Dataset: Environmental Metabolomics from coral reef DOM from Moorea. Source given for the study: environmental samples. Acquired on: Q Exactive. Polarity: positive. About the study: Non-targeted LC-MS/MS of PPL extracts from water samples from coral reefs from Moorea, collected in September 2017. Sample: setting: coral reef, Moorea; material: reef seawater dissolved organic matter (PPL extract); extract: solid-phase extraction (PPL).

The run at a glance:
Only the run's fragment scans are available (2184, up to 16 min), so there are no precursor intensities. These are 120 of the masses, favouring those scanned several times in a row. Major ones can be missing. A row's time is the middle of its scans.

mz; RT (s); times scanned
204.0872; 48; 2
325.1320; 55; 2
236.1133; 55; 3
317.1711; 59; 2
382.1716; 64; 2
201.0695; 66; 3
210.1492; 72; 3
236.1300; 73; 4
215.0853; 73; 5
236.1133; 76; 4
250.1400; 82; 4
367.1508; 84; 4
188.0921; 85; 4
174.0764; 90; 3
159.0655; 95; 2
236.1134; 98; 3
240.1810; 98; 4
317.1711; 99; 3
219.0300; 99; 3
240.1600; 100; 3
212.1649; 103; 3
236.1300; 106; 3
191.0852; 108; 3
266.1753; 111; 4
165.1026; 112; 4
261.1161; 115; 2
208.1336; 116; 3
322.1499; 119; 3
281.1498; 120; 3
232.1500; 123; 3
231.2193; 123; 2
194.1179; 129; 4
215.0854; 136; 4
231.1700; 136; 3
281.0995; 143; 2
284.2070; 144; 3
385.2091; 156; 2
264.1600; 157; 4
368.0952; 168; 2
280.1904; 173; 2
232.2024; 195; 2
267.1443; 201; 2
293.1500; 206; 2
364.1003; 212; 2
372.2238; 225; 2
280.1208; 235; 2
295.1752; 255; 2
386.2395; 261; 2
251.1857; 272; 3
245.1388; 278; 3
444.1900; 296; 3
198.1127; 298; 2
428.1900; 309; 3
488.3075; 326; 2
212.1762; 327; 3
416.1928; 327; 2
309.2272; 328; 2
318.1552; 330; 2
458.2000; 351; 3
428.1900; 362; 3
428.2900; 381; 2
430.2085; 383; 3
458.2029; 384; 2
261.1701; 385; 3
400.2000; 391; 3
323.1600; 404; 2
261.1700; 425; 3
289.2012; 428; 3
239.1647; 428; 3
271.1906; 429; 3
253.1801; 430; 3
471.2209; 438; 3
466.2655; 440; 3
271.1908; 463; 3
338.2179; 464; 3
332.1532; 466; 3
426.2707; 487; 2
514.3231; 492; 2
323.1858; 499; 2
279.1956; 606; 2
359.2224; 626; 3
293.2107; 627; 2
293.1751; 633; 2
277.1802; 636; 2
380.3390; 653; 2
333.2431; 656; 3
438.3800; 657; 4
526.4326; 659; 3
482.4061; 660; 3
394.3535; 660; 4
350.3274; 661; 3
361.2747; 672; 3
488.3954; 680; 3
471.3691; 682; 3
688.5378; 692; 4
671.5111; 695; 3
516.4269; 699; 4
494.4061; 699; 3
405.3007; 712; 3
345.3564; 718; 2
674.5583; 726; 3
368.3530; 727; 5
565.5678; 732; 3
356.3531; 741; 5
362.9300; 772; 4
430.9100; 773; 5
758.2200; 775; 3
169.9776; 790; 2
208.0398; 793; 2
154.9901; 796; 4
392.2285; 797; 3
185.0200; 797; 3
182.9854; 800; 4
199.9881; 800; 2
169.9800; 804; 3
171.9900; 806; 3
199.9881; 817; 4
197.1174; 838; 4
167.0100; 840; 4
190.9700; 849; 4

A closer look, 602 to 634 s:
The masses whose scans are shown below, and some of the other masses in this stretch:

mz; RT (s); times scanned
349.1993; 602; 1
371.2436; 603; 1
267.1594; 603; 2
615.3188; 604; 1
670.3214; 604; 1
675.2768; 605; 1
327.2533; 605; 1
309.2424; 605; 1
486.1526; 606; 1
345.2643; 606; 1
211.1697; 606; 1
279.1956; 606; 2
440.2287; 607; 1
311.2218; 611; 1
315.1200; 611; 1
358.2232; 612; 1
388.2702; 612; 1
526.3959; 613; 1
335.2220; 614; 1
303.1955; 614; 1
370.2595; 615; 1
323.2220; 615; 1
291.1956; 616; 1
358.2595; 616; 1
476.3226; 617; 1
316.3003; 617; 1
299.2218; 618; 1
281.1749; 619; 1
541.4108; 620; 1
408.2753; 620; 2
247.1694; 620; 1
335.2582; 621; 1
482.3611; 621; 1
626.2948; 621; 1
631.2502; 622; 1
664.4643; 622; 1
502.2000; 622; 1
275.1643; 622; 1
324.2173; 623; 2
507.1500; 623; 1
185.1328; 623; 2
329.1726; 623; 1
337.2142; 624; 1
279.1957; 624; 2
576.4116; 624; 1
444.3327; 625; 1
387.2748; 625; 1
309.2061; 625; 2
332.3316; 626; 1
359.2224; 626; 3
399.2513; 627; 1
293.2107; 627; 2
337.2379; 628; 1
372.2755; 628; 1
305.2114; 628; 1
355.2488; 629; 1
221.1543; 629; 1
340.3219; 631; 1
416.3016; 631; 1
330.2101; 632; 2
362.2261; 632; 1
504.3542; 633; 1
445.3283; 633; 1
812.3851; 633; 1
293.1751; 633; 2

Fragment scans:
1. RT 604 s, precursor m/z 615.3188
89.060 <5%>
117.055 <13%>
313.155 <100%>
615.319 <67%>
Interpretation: By mass alone: 117.055 C5H9O3+, 89.060 C4H9O2+.

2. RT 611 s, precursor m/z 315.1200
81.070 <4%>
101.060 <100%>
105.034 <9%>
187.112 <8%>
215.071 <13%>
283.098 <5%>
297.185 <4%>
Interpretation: By mass alone: 101.060 C5H9O2+. Ranked ion formulas (unconfirmed): C14H23N2O2S2+ 0.09.

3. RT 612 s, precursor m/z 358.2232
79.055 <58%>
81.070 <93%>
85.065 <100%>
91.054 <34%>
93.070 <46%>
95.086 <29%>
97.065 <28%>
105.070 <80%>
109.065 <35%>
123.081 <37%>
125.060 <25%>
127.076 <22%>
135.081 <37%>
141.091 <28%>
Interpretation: Best ion formula, uncertain: C18H32NO6+.
Peak assignments: 79.055 = C6H7+ | 81.070 = C6H9+ | 85.065 = C5H9O+ | 91.054 = C7H7+ | 93.070 = C7H9+ | 95.086 = C7H11+ | 97.065 = C6H9O+ | 105.070 = C8H9+ | 109.065 = C7H9O+ | 123.081 = C8H11O+ | 125.060 = C7H9O2+ | 127.076 = C7H11O2+ | 135.081 = C9H11O+ | 141.091 = C8H13O2+

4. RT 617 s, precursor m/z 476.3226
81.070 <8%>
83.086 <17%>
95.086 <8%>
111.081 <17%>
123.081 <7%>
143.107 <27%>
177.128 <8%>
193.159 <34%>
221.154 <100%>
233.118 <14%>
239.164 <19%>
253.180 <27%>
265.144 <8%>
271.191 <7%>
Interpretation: Ion C24H46NO8+, likely [M+NH4]+ of C24H42O8; structure open.
Peak assignments: 81.070 = C6H9+ | 83.086 = C6H11+ | 95.086 = C7H11+ | 111.081 = C7H11O+ | 123.081 = C8H11O+ | 143.107 = C8H15O2+ | 177.128 = C12H17O+ | 193.159 = C13H21O+ | 221.154 = C14H21O2+ | 233.118 = C14H17O3+ | 239.164 = C14H23O3+ | 253.180 = C15H25O3+ | 271.191 = C15H27O4+

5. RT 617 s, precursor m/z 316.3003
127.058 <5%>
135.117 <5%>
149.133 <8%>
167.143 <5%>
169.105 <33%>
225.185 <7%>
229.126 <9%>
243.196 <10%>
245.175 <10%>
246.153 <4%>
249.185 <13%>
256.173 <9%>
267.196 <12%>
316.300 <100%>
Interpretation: By mass alone: 149.133 C11H17+, 135.117 C10H15+.

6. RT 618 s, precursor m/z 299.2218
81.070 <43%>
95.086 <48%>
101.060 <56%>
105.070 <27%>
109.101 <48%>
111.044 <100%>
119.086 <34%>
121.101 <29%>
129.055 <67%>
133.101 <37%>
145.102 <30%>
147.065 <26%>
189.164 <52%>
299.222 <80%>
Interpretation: Ion C17H31O4+, likely [M+H]+ of C17H30O4; structure open.
Peak assignments: 81.070 = C6H9+ | 95.086 = C7H11+ | 101.060 = C5H9O2+ (C12H22O2 lost) | 105.070 = C8H9+ | 109.101 = C8H13+ (C9H18O4 lost) | 111.044 = C6H7O2+ (C11H24O2 lost) | 119.086 = C9H11+ | 121.101 = C9H13+ (C8H18O4 lost) | 129.055 = C6H9O3+ (C11H22O lost) | 133.101 = C10H13+ | 145.102 = C11H13+ | 147.065 = C6H11O4+ (C11H20 lost) | 189.164 = C14H21+ | 299.222 = C17H31O4+ (precursor)

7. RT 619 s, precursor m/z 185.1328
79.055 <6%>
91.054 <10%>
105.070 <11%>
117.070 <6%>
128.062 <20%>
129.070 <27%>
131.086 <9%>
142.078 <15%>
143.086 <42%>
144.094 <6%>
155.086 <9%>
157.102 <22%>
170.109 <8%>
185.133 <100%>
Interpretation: Composition C14H17+; not identified further.
Peak assignments: 79.055 = C6H7+ (C8H10 lost) | 91.054 = C7H7+ (C7H10 lost) | 105.070 = C8H9+ (C6H8 lost) | 117.070 = C9H9+ (C5H8 lost) | 128.062 = C10H8+• | 129.070 = C10H9+ (C4H8 lost) | 131.086 = C10H11+ (C4H6 lost) | 142.078 = C11H10+• | 143.086 = C11H11+ (C3H6 lost) | 144.094 = C11H12+• | 155.086 = C12H11+ (C2H6 lost) | 157.102 = C12H13+ (C2H4 lost) | 170.109 = C13H14+• | 185.133 = C14H17+ (precursor)

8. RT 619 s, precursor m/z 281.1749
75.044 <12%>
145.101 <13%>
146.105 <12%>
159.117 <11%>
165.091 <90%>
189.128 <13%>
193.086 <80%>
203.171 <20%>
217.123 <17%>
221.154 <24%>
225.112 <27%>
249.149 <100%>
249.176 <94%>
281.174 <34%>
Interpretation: Ion C16H25O4+, likely [M+H]+ of C16H24O4; structure open.
Peak assignments: 75.044 = C3H7O2+ | 145.101 = C11H13+ (C5H12O4 lost) | 159.117 = C12H15+ (C4H10O4 lost) | 165.091 = C10H13O2+ (C6H12O2 lost) | 189.128 = C13H17O+ (C3H8O3 lost) | 193.086 = C11H13O3+ (C5H12O lost) | 217.123 = C14H17O2+ | 221.154 = C14H21O2+ (C2H4O2 lost) | 225.112 = C12H17O4+ (C4H8 lost) | 249.149 = C15H21O3+ (CH4O lost) | 281.174 = C16H25O4+ (precursor)

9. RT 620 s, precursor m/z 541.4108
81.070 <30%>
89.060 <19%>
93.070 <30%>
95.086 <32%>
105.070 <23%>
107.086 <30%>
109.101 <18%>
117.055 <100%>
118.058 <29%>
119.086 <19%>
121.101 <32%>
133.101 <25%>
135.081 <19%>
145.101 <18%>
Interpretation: Ranked ion formulas (unconfirmed): C31H57O7+ 0.79. If right, neutral C31H56O7, [M+H]+. Under C31H57O7+: assigned ions: 145.101 C11H13+, 135.081 C9H11O+, 133.101 C10H13+, 121.101 C9H13+, 119.086 C9H11+, 117.055 C5H9O3+, 109.101 C8H13+, 107.086 C8H11+, 105.070 C8H9+, 95.086 C7H11+, 93.070 C7H9+, 81.070 C6H9+.

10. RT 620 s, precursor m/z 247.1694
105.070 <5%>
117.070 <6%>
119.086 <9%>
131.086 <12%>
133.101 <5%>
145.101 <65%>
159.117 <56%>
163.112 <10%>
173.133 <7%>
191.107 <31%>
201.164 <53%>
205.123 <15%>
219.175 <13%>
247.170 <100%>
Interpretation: Composition C16H23O2+; not identified further.
Peak assignments: 105.070 = C8H9+ (C8H14O2 lost) | 117.070 = C9H9+ (C7H14O2 lost) | 119.086 = C9H11+ (C7H12O2 lost) | 131.086 = C10H11+ (C6H12O2 lost) | 133.101 = C10H13+ (C6H10O2 lost) | 145.101 = C11H13+ (C5H10O2 lost) | 159.117 = C12H15+ (C4H8O2 lost) | 163.112 = C11H15O+ (C5H8O lost) | 173.133 = C13H17+ (C3H6O2 lost) | 191.107 = C12H15O2+ (C4H8 lost) | 201.164 = C15H21+ (CH2O2 lost) | 205.123 = C13H17O2+ (C3H6 lost) | 219.175 = C15H23O+ (CO lost) | 247.170 = C16H23O2+ (precursor)

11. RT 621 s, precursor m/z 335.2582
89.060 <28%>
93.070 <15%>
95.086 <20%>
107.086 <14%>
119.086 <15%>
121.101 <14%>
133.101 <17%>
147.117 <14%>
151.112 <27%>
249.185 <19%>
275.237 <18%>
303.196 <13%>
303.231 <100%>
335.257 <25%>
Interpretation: Composition C21H35O3+; not identified further.
Peak assignments: 93.070 = C7H9+ | 95.086 = C7H11+ | 107.086 = C8H11+ | 119.086 = C9H11+ | 121.101 = C9H13+ | 133.101 = C10H13+ | 147.117 = C11H15+ (C10H20O3 lost) | 151.112 = C10H15O+ (C11H20O2 lost) | 249.185 = C16H25O2+ (C5H10O lost) | 275.237 = C19H31O+ (C2H4O2 lost) | 303.231 = C20H31O2+ (CH4O lost) | 335.257 = C21H35O3+ (precursor)

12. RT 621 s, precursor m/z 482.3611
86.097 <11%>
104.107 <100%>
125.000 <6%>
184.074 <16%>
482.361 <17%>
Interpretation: Likely the lipid LPC O-16:0 (C24H52NO6P, [M+H]+).
Peak assignments: 86.097 = C5H12N+ | 104.107 = C5H14NO+ | 125.000 = C2H6O4P+ | 184.074 = C5H15NO4P+ | 482.361 = C24H53NO6P+ (precursor)

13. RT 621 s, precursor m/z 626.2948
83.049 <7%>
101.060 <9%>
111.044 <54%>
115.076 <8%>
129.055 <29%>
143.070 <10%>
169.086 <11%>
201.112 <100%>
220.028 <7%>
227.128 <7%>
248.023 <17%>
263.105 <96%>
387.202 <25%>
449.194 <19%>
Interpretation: Best ion formula, uncertain: C28H49ClNO12+.
Peak assignments: 83.049 = C5H7O+ | 101.060 = C5H9O2+ | 111.044 = C6H7O2+ | 115.076 = C6H11O2+ | 129.055 = C6H9O3+ | 143.070 = C7H11O3+ | 169.086 = C9H13O3+ | 201.112 = C10H17O4+ | 227.128 = C12H19O4+ | 263.105 = C12H20ClO4+ | 387.202 = C19H31O8+ | 449.194 = C21H34ClO8+ (C7H15NO4 lost)

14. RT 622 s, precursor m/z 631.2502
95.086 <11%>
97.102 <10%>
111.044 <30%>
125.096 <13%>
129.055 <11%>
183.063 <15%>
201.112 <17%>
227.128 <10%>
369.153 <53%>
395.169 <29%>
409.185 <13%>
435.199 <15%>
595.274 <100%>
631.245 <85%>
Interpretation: Precursor loses HCl to 595.274. By mass alone: 129.055 C6H9O3+, 125.096 C8H13O+, 111.044 C6H7O2+, 97.102 C7H13+, 95.086 C7H11+.

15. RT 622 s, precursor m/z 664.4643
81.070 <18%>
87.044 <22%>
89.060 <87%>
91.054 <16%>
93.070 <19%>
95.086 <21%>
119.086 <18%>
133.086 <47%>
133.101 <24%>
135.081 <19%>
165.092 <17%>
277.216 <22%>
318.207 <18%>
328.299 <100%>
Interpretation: Composition C34H66NO11+; not identified further. This scan alone may not settle the call.
Peak assignments: 81.070 = C6H9+ | 87.044 = C4H7O2+ | 89.060 = C4H9O2+ | 91.054 = C7H7+ | 93.070 = C7H9+ | 95.086 = C7H11+ | 119.086 = C9H11+ | 133.086 = C6H13O3+ | 133.101 = C10H13+ | 135.081 = C9H11O+ | 165.092 = C10H13O2+ | 277.216 = C18H29O2+ | 318.207 = C19H28NO3+ | 328.299 = C23H38N+

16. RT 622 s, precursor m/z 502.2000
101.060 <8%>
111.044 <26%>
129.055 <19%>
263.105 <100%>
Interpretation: By mass alone: 129.055 C6H9O3+, 111.044 C6H7O2+, 101.060 C5H9O2+. Ranked ion formulas (unconfirmed): C26H33NO7P+ 0.50.

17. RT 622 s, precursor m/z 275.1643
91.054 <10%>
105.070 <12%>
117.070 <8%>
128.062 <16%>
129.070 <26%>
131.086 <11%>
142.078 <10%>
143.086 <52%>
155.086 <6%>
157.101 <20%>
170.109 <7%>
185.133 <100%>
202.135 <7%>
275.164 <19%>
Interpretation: Composition C17H23O3+; not identified further.
Peak assignments: 91.054 = C7H7+ (C10H16O3 lost) | 105.070 = C8H9+ (C9H14O3 lost) | 117.070 = C9H9+ (C8H14O3 lost) | 128.062 = C10H8+• | 129.070 = C10H9+ (C7H14O3 lost) | 131.086 = C10H11+ (C7H12O3 lost) | 143.086 = C11H11+ (C6H12O3 lost) | 155.086 = C12H11+ (C5H12O3 lost) | 157.101 = C12H13+ (C5H10O3 lost) | 185.133 = C14H17+ (C3H6O3 lost) | 275.164 = C17H23O3+ (precursor)

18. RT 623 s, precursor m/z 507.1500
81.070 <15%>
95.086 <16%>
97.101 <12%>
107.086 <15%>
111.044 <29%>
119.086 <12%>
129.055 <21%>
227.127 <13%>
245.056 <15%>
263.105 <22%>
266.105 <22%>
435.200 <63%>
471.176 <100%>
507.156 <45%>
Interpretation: By mass alone: 129.055 C6H9O3+, 119.086 C9H11+, 111.044 C6H7O2+, 107.086 C8H11+, 97.101 C7H13+, 95.086 C7H11+, 81.070 C6H9+.

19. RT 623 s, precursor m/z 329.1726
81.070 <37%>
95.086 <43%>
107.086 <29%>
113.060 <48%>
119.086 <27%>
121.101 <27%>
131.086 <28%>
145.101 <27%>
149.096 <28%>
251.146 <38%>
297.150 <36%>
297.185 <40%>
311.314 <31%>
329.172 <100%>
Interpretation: Best ion formula, uncertain: C18H26NaO4+.
Peak assignments: 81.070 = C6H9+ | 95.086 = C7H11+ | 107.086 = C8H11+ | 113.060 = C6H9O2+ | 119.086 = C9H11+ | 121.101 = C9H13+ | 131.086 = C10H11+ (C8H15NaO4 lost) | 145.101 = C11H13+ (C7H13NaO4 lost) | 149.096 = C10H13O+ (C8H13NaO3 lost) | 329.172 = C18H26NaO4+ (precursor)

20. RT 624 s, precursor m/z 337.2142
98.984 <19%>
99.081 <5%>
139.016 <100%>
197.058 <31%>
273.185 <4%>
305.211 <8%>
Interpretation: Ranked ion formulas (unconfirmed): C16H34O5P+ 0.28.

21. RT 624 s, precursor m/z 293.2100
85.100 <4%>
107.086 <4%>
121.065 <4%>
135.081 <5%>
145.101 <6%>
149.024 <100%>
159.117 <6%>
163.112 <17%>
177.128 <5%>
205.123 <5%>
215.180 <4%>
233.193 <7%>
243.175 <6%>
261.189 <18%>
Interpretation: Composition C18H29O3+; not identified further.

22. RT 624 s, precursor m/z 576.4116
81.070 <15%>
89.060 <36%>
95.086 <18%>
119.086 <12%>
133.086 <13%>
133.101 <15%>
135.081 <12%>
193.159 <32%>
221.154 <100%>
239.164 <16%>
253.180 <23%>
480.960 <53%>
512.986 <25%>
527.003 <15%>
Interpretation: [M+NH4]+ of C30H54O9; a weak lead is CCCCCCCCc1ccc(OCCOCCOCCOCCOCCOCCOCCOCCO)cc1 or something close to it. This scan alone may not settle the call.
Chance of each structure for C30H54O9 [M+NH4]+: CCCCCCCCc1ccc(OCCOCCOCCOCCOCCOCCOCCOCCO)cc1 9% | Anapoe-X-114, CC(C)(C)CC(C)(C)c1ccc(OCCOCCOCCOCCOCCOCCOCCOCCO)cc1 8% | something else 83%
Peak assignments: 81.070 = C6H9+ | 89.060 = C4H9O2+ | 95.086 = C7H11+ | 119.086 = C9H11+ | 133.086 = C6H13O3+ | 133.101 = C10H13+ | 135.081 = C9H11O+ | 193.159 = C13H21O+ | 221.154 = C14H21O2+ | 239.164 = C14H23O3+ | 253.180 = C15H25O3+

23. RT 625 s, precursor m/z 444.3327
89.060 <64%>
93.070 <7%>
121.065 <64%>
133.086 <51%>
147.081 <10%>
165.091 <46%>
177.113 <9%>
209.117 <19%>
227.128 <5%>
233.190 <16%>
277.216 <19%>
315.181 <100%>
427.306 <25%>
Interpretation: Likely CC(C)(C)CC(C)(C)c1ccc(OCCOCCOCCOCCOCCO)cc1 (C24H42O6, [M+NH4]+). Likely class: Benzene and substituted derivatives.
Chance of each structure for C24H42O6 [M+NH4]+: CC(C)(C)CC(C)(C)c1ccc(OCCOCCOCCOCCOCCO)cc1 77% | something else 23%
Peak assignments: 93.070 = C7H9+ | 121.065 = C8H9O+ | 147.081 = C10H11O+ | 165.091 = C10H13O2+ | 209.117 = C12H17O3+ | 227.128 = C12H19O4+ | 233.190 = C16H25O+ (piece *CCOc1ccc(C(C)(C)CC(C)(C)C)cc1) | 315.181 = C16H27O6+ (piece *c1ccc(OCCOCCOCCOCCOCCO)cc1) | 427.306 = C24H43O6+ (NH3 lost)

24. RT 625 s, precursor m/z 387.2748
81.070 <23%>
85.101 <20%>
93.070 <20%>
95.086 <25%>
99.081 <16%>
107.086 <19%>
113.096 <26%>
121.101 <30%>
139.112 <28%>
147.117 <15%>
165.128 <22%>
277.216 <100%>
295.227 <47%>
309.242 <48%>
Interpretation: Composition C21H39O6+; not identified further.
Peak assignments: 81.070 = C6H9+ | 85.101 = C6H13+ | 93.070 = C7H9+ | 95.086 = C7H11+ | 99.081 = C6H11O+ | 107.086 = C8H11+ | 113.096 = C7H13O+ | 121.101 = C9H13+ | 139.112 = C9H15O+ | 147.117 = C11H15+ | 165.128 = C11H17O+ | 277.216 = C18H29O2+ | 295.227 = C18H31O3+ (C3H8O3 lost) | 309.242 = C19H33O3+ (C2H6O3 lost)

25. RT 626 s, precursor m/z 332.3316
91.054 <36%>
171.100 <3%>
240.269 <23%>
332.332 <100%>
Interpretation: [M]+ of C23H42N: Benzyl-dimethyl-tetradecylammonium, CCCCCCCCCCCCCC[N+](C)(C)Cc1ccccc1, or an isomer much like it.
Peak assignments: 91.054 = C7H7+ | 240.269 = C16H34N+ (C7H8 lost) | 332.332 = C23H42N+ (precursor)

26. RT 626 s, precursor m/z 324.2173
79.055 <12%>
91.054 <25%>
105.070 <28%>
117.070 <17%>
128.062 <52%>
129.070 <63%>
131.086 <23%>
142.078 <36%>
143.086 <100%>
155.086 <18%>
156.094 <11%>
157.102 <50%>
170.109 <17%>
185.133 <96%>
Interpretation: Ion C18H30NO4+, likely [M+NH4]+ of C18H26O4; structure open.
Peak assignments: 79.055 = C6H7+ | 91.054 = C7H7+ | 105.070 = C8H9+ | 117.070 = C9H9+ | 128.062 = C10H8+• | 129.070 = C10H9+ | 131.086 = C10H11+ (C8H19NO4 lost) | 142.078 = C11H10+• | 143.086 = C11H11+ | 155.086 = C12H11+ | 156.094 = C12H12+• | 157.102 = C12H13+ | 170.109 = C13H14+•

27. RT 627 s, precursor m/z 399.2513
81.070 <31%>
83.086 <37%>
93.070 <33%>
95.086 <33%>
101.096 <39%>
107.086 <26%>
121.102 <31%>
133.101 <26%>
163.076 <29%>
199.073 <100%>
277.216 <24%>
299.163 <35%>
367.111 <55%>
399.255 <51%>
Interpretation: Best ion formula, uncertain: C23H36NaO4+.
Peak assignments: 81.070 = C6H9+ | 83.086 = C6H11+ | 93.070 = C7H9+ | 95.086 = C7H11+ | 101.096 = C6H13O+ | 107.086 = C8H11+ | 121.102 = C9H13+ | 133.101 = C10H13+ | 163.076 = C10H11O2+ | 199.073 = C11H12NaO2+ | 277.216 = C18H29O2+ (C5H7NaO2 lost) | 299.163 = C17H24NaO3+ (C6H12O lost) | 399.255 = C23H36NaO4+ (precursor)

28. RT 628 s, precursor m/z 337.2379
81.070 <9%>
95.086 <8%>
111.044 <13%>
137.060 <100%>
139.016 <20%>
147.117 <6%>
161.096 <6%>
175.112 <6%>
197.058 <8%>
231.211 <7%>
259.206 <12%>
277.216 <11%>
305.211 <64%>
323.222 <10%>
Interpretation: Ion C20H33O4+, likely [M+H]+ of C20H32O4; structure open.
Peak assignments: 81.070 = C6H9+ | 95.086 = C7H11+ | 111.044 = C6H7O2+ | 137.060 = C8H9O2+ | 147.117 = C11H15+ (C9H18O4 lost) | 161.096 = C11H13O+ (C9H20O3 lost) | 175.112 = C12H15O+ (C8H18O3 lost) | 231.211 = C17H27+ (C3H6O4 lost) | 259.206 = C18H27O+ (C2H6O3 lost) | 277.216 = C18H29O2+ (C2H4O2 lost) | 305.211 = C19H29O3+ (CH4O lost) | 323.222 = C19H31O4+ (CH2 lost)

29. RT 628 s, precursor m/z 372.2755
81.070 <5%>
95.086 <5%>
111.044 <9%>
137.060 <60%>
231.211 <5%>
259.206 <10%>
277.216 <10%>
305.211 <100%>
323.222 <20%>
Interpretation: Composition C20H38NO5+; not identified further.
Peak assignments: 81.070 = C6H9+ | 95.086 = C7H11+ | 111.044 = C6H7O2+ | 137.060 = C8H9O2+ | 231.211 = C17H27+ | 259.206 = C18H27O+ | 277.216 = C18H29O2+ | 305.211 = C19H29O3+ | 323.222 = C19H31O4+

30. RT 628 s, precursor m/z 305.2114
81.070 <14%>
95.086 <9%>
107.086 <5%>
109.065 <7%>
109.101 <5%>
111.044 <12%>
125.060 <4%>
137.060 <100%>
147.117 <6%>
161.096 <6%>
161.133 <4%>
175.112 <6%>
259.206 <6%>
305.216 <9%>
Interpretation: Composition C19H29O3+; not identified further.
Peak assignments: 81.070 = C6H9+ | 95.086 = C7H11+ | 107.086 = C8H11+ (C11H18O3 lost) | 109.065 = C7H9O+ (C12H20O2 lost) | 109.101 = C8H13+ (C11H16O3 lost) | 111.044 = C6H7O2+ (C13H22O lost) | 125.060 = C7H9O2+ (C12H20O lost) | 137.060 = C8H9O2+ (C11H20O lost) | 147.117 = C11H15+ (C8H14O3 lost) | 161.096 = C11H13O+ (C8H16O2 lost) | 161.133 = C12H17+ (C7H12O3 lost) | 175.112 = C12H15O+ (C7H14O2 lost) | 259.206 = C18H27O+ (CH2O2 lost)

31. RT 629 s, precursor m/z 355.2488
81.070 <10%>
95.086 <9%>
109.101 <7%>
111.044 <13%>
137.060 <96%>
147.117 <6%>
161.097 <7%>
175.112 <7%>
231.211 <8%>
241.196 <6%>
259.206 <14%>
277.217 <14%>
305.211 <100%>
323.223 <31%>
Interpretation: Ion C20H35O5+, likely [M+H]+ of C20H34O5; structure open.
Peak assignments: 81.070 = C6H9+ | 95.086 = C7H11+ | 109.101 = C8H13+ | 111.044 = C6H7O2+ | 137.060 = C8H9O2+ | 147.117 = C11H15+ | 161.097 = C11H13O+ | 175.112 = C12H15O+ | 231.211 = C17H27+ (C3H8O5 lost) | 241.196 = C18H25+ | 259.206 = C18H27O+ | 277.217 = C18H29O2+ (C2H6O3 lost) | 305.211 = C19H29O3+ | 323.223 = C19H31O4+ (CH4O lost)

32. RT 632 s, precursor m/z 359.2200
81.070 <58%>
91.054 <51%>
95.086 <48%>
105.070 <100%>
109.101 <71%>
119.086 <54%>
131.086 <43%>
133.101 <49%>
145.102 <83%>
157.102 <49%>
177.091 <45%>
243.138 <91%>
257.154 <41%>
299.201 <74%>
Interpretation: Composition C22H31O4+; not identified further.
Peak assignments: 81.070 = C6H9+ | 91.054 = C7H7+ | 95.086 = C7H11+ | 105.070 = C8H9+ | 109.101 = C8H13+ | 119.086 = C9H11+ | 131.086 = C10H11+ | 133.101 = C10H13+ | 145.102 = C11H13+ | 157.102 = C12H13+ | 177.091 = C11H13O2+ (C11H18O2 lost) | 243.138 = C16H19O2+ (C6H12O2 lost) | 257.154 = C17H21O2+ (C5H10O2 lost) | 299.201 = C20H27O2+ (C2H4O2 lost)

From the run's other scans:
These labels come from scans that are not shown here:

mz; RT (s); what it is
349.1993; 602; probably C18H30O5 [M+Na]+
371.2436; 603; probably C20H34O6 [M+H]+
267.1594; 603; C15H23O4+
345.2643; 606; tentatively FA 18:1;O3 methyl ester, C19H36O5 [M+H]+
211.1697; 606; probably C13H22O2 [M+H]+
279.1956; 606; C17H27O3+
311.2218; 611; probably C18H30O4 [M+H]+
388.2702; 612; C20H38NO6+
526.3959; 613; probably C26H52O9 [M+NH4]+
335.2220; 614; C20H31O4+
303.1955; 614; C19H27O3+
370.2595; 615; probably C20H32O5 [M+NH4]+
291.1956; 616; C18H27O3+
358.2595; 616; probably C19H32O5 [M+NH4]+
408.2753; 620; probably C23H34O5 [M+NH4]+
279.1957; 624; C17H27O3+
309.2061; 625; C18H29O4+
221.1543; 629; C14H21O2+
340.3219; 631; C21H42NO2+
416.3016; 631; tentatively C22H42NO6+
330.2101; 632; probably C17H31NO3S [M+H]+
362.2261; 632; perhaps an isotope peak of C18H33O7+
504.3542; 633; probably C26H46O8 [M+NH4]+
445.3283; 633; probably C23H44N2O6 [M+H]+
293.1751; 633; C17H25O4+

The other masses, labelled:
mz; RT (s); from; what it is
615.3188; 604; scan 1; no label
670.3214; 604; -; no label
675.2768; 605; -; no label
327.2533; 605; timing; probably [M+H-H2O]+ of the molecule that gives 345.2643 (tentatively FA 18:1;O3 methyl ester)
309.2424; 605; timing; probably [M+H-2H2O]+ of the molecule that gives 345.2643 (tentatively FA 18:1;O3 methyl ester)
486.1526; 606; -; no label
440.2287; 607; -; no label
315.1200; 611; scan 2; no label
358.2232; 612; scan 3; tentatively C18H32NO6+
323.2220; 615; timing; probably [M+H-H2O]+ of the molecule that gives 358.2595 (C19H32O5)
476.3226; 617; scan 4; probably C24H42O8 [M+NH4]+
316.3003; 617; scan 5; no label
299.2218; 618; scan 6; probably C17H30O4 [M+H]+
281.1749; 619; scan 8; probably C16H24O4 [M+H]+
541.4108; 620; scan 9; no label
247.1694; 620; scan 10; C16H23O2+
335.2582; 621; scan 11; C21H35O3+
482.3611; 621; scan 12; likely LPC O-16:0, C24H52NO6P [M+H]+
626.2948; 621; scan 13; tentatively C28H49ClNO12+
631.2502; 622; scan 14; no label
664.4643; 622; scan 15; probably C34H66NO11+
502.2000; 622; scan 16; no label
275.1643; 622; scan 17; C17H23O3+
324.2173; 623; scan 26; probably C18H26O4 [M+NH4]+
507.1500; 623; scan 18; no label
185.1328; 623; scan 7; C14H17+
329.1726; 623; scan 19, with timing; probably [M+Na]+ of the molecule that gives 324.2173 (C18H26O4)
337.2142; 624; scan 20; no label
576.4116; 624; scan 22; tentatively CCCCCCCCc1ccc(OCCOCCOCCOCCOCCOCCOCCOCCO)cc1 or an isomer, C30H54O9 [M+NH4]+, usually a lab contaminant
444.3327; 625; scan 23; likely CC(C)(C)CC(C)(C)c1ccc(OCCOCCOCCOCCOCCO)cc1, C24H42O6 [M+NH4]+, usually a lab contaminant
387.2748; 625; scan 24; C21H39O6+
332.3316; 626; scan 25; Benzyl-dimethyl-tetradecylammonium or an isomer, C23H42N [M]+, usually a lab contaminant
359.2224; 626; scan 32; C22H31O4+
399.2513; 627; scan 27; tentatively C23H36NaO4+
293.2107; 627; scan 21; probably C18H29O3+
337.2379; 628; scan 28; probably C20H32O4 [M+H]+
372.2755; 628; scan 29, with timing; probably [M+NH4]+ of the molecule that gives 355.2488 (C20H34O5)
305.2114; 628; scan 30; C19H29O3+
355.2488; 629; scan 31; probably C20H34O5 [M+H]+
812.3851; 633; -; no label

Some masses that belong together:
- At 606 s, 3 masses probably come from one molecule, tentatively FA 18:1;O3 methyl ester (C19H36O5): 345.2643 [M+H]+, 327.2533 [M+H-H2O]+ and 309.2424 [M+H-2H2O]+.
- At 616 s, 2 masses probably come from one molecule, C19H32O5: 358.2595 [M+NH4]+ and 323.2220 [M+H-H2O]+.
- At 623 s, 2 masses probably come from one molecule, C18H26O4: 324.2173 [M+NH4]+ and 329.1726 [M+Na]+.
- At 629 s, 2 masses probably come from one molecule, C20H34O5: 355.2488 [M+H]+ and 372.2755 [M+NH4]+.